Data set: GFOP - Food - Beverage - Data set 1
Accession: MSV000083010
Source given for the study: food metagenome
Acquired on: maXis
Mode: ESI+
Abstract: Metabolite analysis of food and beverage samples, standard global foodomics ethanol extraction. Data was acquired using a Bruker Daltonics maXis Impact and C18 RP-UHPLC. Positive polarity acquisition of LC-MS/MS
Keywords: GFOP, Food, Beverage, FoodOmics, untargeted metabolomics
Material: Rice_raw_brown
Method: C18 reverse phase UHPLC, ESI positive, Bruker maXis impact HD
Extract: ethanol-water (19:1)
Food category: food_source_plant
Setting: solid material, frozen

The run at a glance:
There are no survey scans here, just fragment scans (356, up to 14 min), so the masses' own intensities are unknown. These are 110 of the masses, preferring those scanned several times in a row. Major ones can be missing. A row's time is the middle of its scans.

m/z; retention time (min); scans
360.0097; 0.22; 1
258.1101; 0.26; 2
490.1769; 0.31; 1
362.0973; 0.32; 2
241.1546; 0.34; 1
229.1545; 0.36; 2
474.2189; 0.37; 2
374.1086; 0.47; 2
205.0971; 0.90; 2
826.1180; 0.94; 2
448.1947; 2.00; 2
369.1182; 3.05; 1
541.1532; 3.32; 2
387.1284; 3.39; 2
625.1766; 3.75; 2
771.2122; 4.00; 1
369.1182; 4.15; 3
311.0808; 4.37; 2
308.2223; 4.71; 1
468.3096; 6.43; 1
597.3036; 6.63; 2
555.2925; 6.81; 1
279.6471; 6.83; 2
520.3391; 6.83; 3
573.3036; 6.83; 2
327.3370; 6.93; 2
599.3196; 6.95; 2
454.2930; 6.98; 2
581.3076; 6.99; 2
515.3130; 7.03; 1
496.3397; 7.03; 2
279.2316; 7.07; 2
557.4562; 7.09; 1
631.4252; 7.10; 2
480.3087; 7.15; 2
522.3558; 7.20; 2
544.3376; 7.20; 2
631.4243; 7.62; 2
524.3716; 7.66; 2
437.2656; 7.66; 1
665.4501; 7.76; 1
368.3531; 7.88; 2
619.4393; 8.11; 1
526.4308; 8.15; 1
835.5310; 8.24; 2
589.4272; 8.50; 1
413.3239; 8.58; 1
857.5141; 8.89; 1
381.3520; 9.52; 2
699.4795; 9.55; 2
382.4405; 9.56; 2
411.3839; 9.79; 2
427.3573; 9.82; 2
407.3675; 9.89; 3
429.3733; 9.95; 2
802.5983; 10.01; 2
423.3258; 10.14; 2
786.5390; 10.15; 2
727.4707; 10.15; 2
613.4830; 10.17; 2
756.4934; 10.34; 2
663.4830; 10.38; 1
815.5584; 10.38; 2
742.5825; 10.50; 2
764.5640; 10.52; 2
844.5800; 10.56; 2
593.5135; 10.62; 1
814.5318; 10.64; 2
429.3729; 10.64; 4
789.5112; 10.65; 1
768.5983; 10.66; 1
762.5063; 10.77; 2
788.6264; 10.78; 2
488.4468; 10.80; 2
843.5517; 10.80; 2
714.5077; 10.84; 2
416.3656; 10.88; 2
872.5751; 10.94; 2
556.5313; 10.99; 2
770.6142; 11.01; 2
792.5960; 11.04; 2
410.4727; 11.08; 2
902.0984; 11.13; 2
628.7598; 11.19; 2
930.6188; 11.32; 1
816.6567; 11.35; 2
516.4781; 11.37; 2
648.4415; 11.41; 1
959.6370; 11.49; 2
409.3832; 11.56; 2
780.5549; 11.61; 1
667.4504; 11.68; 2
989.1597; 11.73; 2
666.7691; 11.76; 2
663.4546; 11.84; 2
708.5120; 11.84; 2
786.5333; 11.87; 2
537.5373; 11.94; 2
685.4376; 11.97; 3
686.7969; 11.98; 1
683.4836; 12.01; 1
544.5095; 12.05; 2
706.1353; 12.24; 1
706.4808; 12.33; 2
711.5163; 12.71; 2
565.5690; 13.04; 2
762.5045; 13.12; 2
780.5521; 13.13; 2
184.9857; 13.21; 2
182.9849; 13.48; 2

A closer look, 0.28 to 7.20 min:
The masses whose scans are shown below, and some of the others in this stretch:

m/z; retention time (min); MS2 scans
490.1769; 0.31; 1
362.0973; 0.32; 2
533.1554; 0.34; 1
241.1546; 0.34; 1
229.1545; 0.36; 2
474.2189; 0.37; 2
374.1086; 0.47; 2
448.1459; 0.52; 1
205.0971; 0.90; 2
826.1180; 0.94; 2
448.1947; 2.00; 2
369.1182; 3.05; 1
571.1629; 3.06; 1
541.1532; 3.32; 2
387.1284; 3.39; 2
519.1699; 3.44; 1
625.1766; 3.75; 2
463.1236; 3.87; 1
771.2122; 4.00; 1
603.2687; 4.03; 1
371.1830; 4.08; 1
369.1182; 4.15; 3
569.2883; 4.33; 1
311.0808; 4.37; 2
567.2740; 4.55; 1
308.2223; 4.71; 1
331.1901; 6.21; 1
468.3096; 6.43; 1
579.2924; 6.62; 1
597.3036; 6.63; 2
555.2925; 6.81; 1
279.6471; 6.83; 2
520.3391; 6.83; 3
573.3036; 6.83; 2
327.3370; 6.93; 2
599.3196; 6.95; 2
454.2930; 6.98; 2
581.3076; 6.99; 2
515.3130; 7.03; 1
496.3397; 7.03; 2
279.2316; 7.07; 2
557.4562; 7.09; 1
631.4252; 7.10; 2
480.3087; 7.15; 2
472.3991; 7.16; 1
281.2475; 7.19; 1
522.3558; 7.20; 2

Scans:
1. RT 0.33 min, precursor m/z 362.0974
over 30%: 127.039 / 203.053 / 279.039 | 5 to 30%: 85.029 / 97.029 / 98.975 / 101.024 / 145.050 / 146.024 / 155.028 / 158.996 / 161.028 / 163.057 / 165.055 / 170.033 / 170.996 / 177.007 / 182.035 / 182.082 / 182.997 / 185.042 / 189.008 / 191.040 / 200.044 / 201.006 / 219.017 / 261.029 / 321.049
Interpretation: Neutral losses: C6H10O5 to 200.044. Low-mass fragments fit 145.050 C6H9O4+, 127.039 C6H7O3+, 101.024 C4H5O3+, 97.029 C5H5O2+, 85.029 C4H5O2+.

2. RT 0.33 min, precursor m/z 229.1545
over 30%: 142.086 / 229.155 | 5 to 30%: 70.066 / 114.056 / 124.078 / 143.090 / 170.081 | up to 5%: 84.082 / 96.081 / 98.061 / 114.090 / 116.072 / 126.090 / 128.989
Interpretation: [M]+ of C11H21N2O3; best candidate, uncertain: Tmap, CC(C(=O)N1CCCC1C(=O)[O-])[N+](C)(C)C. Estimated probability 0.68.
Chance of each structure: Tmap, CC(C(=O)N1CCCC1C(=O)[O-])[N+](C)(C)C as [M]+ (68%); C[N+](C)(C)CCC(=O)N1CCCC1C(=O)O as [M]+ (in silico) (3%); none of these (29%)

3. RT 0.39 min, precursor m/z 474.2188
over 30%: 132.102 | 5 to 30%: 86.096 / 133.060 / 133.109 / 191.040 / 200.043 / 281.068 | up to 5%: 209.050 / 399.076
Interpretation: Best ion formula, uncertain: C18H36NO13+. This ion alone may not settle the call. Estimated probability 0.62.

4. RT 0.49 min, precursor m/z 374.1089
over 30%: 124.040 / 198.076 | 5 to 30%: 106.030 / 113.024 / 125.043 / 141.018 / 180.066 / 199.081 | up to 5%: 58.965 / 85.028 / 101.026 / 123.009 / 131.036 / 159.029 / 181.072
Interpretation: Ion C15H20NO10+, likely [M+H]+ of C15H19NO10; structure open. Estimated probability 0.96.
Chance of each structure for C15H19NO10 [M+H]+: O=C(OCC(O)COC1OC(C(=O)O)C(O)C(O)C1O)c1cccnc1 (in silico) (15%); O=C(OCC(CO)OC1OC(C(=O)O)C(O)C(O)C1O)c1cccnc1 (in silico) (6%); none of these (79%)

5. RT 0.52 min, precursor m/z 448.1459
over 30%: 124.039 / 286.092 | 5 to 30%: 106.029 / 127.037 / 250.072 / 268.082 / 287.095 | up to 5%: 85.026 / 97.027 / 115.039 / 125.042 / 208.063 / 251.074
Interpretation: Ion C18H26NO12+, likely [M+H]+ of C18H25NO12; structure open. Estimated probability 0.99.
Chance of each structure for C18H25NO12 [M+H]+: O=C(OCC1OC(OC2(CO)OC(CO)C(O)C2O)C(O)C(O)C1O)c1cccnc1 (in silico) (16%); O=C(OCC1OC(OC2OC(CO)C(O)C(O)C2O)C(O)C(O)C1O)c1cccnc1 (in silico) (5%); none of these (79%)

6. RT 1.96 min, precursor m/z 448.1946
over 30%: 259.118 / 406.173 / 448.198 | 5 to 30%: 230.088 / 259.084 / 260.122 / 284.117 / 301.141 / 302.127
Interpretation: [M+H]+ of C19H25N7O6; best candidate, uncertain: NC1=NC2NCC(CNc3ccc(C(=O)NC(CCC(=O)O)C(=O)O)cc3)NC2C(=O)N1. Estimated probability 0.58. Class: Carboxylic acids and derivatives.
Chance of each structure for C19H25N7O6 [M+H]+: NC1=NC2NCC(CNc3ccc(C(=O)NC(CCC(=O)O)C(=O)O)cc3)NC2C(=O)N1 (58%); none of these (42%)

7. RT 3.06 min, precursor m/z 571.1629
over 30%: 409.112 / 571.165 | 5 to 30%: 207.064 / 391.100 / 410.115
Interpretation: [M+Na]+ of C23H32O15: Sibiricose A6, COc1cc(C=CC(=O)OC2C(O)C(CO)OC2(CO)OC2OC(CO)C(O)C(O)C2O)cc(OC)c1O, or an isomer much like it. Estimated probability 0.90. Class: Cinnamic acids and derivatives.

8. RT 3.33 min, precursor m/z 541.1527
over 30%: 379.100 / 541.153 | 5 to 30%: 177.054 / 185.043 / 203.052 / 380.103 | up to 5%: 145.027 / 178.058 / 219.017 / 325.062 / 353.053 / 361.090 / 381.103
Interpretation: Ion C22H30NaO14+, likely [M+Na]+ of C22H30O14; structure open. Estimated probability 0.98. Class: Cinnamic acids and derivatives.
Chance of each structure for C22H30O14 [M+Na]+: Arillatose B, COc1cc(C=CC(=O)OCC2OC(OC3(CO)OC(CO)C(O)C3O)C(O)C(O)C2O)ccc1O (17%); COc1cc(C=CC(=O)OCC2OC(CO)(OC3OC(CO)C(O)C(O)C3O)C(O)C2O)ccc1O (6%); Sibiricose A5, COc1cc(C=CC(=O)OC2C(O)C(CO)OC2(CO)OC2OC(CO)C(O)C(O)C2O)ccc1O (5%); none of these (72%)

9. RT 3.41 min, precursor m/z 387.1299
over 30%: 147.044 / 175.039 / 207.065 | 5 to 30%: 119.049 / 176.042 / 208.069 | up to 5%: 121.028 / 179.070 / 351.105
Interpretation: Ion C17H23O10+, likely [M+H]+ of C17H22O10; structure open. Estimated probability 0.99. Class: Cinnamic acids and derivatives.
Chance of each structure for C17H22O10 [M+H]+: COc1cc(C=CC(=O)OCC2OC(O)C(O)C(O)C2O)cc(OC)c1O (11%); Sinapoylhexoside, COc1cc(C=CC(=O)OC2OC(CO)C(O)C(O)C2O)cc(OC)c1O (10%); none of these (79%)

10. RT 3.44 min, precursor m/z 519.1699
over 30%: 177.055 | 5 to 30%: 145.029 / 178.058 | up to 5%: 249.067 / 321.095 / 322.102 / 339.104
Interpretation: Ion C22H31O14+, likely [M+H]+ of C22H30O14; structure open. Estimated probability 0.97. Class: Cinnamic acids and derivatives.

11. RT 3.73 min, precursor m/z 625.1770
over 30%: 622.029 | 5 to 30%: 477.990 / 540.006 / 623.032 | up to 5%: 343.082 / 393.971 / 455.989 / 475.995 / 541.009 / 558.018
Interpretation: Composition C28H33O16+; not identified further. Some main peaks are unassigned, so the spectrum may be mixed.

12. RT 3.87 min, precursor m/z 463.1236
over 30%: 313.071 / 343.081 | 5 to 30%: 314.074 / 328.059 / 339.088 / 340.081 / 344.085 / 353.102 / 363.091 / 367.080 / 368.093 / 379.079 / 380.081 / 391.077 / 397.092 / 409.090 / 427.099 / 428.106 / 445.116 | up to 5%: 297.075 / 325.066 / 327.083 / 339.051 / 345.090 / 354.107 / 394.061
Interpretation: Composition C22H23O11+; not identified further.

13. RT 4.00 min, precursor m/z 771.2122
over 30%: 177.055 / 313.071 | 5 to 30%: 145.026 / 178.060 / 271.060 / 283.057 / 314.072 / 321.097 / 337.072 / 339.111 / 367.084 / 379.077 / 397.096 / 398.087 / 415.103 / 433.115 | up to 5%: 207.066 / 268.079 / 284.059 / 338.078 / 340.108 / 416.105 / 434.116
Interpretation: Composition C37H39O18+; not identified further. Estimated probability 1.00. Class: Flavonoids.

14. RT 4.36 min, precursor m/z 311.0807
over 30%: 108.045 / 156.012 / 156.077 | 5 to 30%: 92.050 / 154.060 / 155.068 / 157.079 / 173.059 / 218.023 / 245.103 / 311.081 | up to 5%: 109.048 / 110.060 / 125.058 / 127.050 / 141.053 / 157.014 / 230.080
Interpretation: [M+H]+ of C12H14N4O4S, probably Sulfadimethoxine, COc1cc(NS(=O)(=O)c2ccc(N)cc2)nc(OC)n1. Estimated probability 0.79. Class: Benzene and substituted derivatives.
Chance of each structure for C12H14N4O4S [M+H]+: Sulfadimethoxine, COc1cc(NS(=O)(=O)c2ccc(N)cc2)nc(OC)n1 (79%); sulphamoprine, COc1cc(OC)nc(NS(=O)(=O)c2ccc(N)cc2)n1 (9%); Sulfadoxine, COc1ncnc(NS(=O)(=O)c2ccc(N)cc2)c1OC (5%); none of these (7%)

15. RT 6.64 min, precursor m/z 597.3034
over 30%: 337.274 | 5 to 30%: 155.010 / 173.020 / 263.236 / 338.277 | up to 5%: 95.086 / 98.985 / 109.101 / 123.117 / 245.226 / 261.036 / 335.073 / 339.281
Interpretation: Tentatively the lipid LPI 18:2 (C27H49O12P, [M+H]+). Estimated probability 0.67.

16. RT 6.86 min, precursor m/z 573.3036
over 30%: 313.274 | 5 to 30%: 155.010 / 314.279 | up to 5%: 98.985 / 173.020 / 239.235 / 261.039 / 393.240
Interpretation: Likely the lipid LPI 16:0 (C25H49O12P, [M+H]+). Estimated probability 0.90.

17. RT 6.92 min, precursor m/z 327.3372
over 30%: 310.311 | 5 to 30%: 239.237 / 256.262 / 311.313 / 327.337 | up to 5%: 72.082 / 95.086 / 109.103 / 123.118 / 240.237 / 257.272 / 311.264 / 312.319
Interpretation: Putatively palmitoylputrescine (C20H42N2O, [M+H]+): CCCCCCCCCCCCCCCC(=O)NCCCCN Branching and double-bond position are not determined by this spectrum. Belongs to Lipids and lipid-like molecules / Fatty Acyls.

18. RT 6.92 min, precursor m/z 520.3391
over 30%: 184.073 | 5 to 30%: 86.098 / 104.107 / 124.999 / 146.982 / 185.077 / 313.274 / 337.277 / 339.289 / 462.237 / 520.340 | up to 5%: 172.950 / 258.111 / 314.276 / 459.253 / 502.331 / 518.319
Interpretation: Tentatively the lipid LPC 18:2 (C26H50NO7P, [M+H]+). Estimated probability 0.54.

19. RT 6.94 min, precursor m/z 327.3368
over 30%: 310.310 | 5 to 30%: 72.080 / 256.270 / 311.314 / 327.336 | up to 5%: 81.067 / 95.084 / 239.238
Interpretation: Ion C20H43N2O+, likely [M+H]+ of C20H42N2O; structure open. Estimated probability 0.99. Class: Fatty Acyls.

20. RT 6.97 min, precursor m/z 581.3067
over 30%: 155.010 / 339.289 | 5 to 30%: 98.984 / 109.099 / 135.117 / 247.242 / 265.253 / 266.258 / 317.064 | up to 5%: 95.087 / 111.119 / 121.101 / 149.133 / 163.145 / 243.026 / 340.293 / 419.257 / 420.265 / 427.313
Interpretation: Tentatively the lipid LPI 18:1 (C27H51O12P, [M+H-H2O]+). Estimated probability 0.54.

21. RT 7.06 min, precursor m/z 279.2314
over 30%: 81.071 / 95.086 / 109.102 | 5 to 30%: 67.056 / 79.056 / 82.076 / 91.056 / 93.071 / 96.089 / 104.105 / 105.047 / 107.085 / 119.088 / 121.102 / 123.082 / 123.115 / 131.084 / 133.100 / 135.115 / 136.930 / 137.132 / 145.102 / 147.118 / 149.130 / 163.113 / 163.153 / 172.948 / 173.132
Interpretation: Composition C18H31O2+; not identified further. A better scan would help confirm this.

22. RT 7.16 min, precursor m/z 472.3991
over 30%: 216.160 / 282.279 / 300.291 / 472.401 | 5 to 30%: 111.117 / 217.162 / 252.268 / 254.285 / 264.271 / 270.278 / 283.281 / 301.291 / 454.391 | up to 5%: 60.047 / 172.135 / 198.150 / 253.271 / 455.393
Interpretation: Tentatively the lipid Cer 27:1;O4 (C27H53NO5, [M+H]+). Estimated probability 0.56.

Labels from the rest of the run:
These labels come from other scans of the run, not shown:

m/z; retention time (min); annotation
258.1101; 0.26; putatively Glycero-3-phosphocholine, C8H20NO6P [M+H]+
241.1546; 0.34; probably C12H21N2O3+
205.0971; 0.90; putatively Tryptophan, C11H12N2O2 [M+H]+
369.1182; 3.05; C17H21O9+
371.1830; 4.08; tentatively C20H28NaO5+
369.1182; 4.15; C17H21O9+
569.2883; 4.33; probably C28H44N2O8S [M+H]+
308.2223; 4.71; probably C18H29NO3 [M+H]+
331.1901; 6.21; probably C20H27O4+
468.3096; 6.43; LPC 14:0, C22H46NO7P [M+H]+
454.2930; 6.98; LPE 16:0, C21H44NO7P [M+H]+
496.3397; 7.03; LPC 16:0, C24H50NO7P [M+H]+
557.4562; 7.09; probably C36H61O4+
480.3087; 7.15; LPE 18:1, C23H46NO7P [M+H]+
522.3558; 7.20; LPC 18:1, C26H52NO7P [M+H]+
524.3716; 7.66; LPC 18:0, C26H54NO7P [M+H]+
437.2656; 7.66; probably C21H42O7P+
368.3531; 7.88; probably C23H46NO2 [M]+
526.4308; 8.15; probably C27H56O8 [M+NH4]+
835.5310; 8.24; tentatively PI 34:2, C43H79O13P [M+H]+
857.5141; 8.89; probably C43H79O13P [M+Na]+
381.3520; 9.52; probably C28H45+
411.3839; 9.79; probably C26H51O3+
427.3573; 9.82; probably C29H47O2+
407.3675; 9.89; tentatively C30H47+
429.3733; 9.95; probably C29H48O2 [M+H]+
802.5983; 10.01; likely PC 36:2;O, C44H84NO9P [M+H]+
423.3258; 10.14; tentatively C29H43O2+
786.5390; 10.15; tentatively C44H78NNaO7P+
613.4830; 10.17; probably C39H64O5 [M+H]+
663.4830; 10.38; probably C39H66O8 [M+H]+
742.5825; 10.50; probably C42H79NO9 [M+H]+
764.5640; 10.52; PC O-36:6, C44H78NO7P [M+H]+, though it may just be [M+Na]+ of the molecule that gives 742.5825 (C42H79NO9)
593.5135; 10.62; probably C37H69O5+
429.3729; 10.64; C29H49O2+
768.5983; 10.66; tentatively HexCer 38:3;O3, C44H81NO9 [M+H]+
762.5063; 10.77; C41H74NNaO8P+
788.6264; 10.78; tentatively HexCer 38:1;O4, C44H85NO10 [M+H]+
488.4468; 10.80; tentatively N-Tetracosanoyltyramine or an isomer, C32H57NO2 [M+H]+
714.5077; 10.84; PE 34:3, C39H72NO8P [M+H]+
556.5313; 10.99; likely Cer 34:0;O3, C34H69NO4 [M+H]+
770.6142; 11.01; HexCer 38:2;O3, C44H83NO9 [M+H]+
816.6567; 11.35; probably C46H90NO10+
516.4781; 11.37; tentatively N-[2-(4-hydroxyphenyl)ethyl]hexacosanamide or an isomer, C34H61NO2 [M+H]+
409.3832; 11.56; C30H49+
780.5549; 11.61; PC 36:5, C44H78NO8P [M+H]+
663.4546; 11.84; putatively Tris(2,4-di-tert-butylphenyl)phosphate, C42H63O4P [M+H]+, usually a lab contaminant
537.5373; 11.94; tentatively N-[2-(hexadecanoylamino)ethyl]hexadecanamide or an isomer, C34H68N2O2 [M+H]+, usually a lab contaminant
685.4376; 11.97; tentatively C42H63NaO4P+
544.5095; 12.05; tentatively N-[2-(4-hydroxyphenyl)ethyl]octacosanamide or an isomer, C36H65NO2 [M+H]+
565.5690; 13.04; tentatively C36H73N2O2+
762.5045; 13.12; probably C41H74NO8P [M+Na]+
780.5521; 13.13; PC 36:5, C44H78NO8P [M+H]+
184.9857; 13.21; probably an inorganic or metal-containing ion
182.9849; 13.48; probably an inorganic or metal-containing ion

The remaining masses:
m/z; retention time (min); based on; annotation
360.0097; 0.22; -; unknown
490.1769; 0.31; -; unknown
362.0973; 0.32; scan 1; unknown
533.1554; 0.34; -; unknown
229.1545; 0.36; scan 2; tentatively Tmap, C11H21N2O3 [M]+
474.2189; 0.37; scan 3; tentatively C18H36NO13+
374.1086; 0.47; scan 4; probably C15H19NO10 [M+H]+
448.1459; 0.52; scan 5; probably C18H25NO12 [M+H]+
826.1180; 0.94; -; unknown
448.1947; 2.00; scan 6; tentatively NC1=NC2NCC(CNc3ccc(C(=O)NC(CCC(=O)O)C(=O)O)cc3)NC2C(=O)N1, C19H25N7O6 [M+H]+
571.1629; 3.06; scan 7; Sibiricose A6 or an isomer, C23H32O15 [M+Na]+
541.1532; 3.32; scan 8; probably C22H30O14 [M+Na]+
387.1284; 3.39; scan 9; probably C17H22O10 [M+H]+
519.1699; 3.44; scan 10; probably C22H30O14 [M+H]+
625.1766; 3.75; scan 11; probably C28H33O16+ (the spectrum may be mixed)
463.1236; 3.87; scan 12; probably C22H23O11+
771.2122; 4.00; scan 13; C37H39O18+
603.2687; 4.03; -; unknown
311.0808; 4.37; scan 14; likely Sulfadimethoxine, C12H14N4O4S [M+H]+, often an added standard
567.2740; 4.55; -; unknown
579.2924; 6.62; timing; probably [M+H-H2O]+ of the molecule that gives 597.3036 (tentatively LPI 18:2)
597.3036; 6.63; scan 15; tentatively LPI 18:2, C27H49O12P [M+H]+
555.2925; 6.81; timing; probably [M+H-H2O]+ of the molecule that gives 573.3036 (likely LPI 16:0)
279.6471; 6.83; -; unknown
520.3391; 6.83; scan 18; tentatively LPC 18:2, C26H50NO7P [M+H]+
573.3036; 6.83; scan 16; likely LPI 16:0, C25H49O12P [M+H]+
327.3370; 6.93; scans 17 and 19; putatively palmitoylputrescine or an isomer, C20H42N2O [M+H]+
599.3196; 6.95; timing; probably [M+H]+ of the molecule that gives 581.3076 (tentatively LPI 18:1)
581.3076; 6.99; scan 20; tentatively LPI 18:1, C27H51O12P [M+H-H2O]+
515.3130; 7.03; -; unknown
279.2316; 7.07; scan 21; probably C18H31O2+
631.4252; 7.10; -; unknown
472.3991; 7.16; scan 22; tentatively Cer 27:1;O4, C27H53NO5 [M+H]+
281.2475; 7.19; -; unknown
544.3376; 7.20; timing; probably [M+Na]+ of the molecule that gives 522.3558 (LPC 18:1)
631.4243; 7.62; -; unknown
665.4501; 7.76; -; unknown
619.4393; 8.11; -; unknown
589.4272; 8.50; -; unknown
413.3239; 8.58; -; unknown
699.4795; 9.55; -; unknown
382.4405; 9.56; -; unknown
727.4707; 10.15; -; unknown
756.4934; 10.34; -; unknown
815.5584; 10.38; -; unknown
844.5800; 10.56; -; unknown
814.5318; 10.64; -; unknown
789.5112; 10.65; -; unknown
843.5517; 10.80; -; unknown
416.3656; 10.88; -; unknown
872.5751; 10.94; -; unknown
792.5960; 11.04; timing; probably [M+Na]+ of the molecule that gives 770.6142 (HexCer 38:2;O3)
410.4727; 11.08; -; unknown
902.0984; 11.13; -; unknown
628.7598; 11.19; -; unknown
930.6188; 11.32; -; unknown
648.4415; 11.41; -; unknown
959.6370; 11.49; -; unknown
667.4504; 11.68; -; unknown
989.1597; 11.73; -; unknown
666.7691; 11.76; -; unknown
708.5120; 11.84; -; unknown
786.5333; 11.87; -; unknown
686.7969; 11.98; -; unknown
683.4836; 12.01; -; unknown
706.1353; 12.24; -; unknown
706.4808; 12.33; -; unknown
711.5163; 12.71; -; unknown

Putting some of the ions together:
- At 6.63 min, 2 masses probably come from one molecule, tentatively LPI 18:2 (C27H49O12P): 597.3036 [M+H]+ and 579.2924 [M+H-H2O]+.
- At 6.83 min, 2 masses probably come from one molecule, likely LPI 16:0 (C25H49O12P): 573.3036 [M+H]+ and 555.2925 [M+H-H2O]+.
- At 6.99 min, 2 masses probably come from one molecule, tentatively LPI 18:1 (C27H51O12P): 581.3076 [M+H-H2O]+ and 599.3196 [M+H]+.
- At 7.20 min, 2 masses probably come from one molecule, LPC 18:1 (C26H52NO7P): 522.3558 [M+H]+ and 544.3376 [M+Na]+.
- At 11.01 min, 2 masses probably come from one molecule, HexCer 38:2;O3 (C44H83NO9): 770.6142 [M+H]+ and 792.5960 [M+Na]+.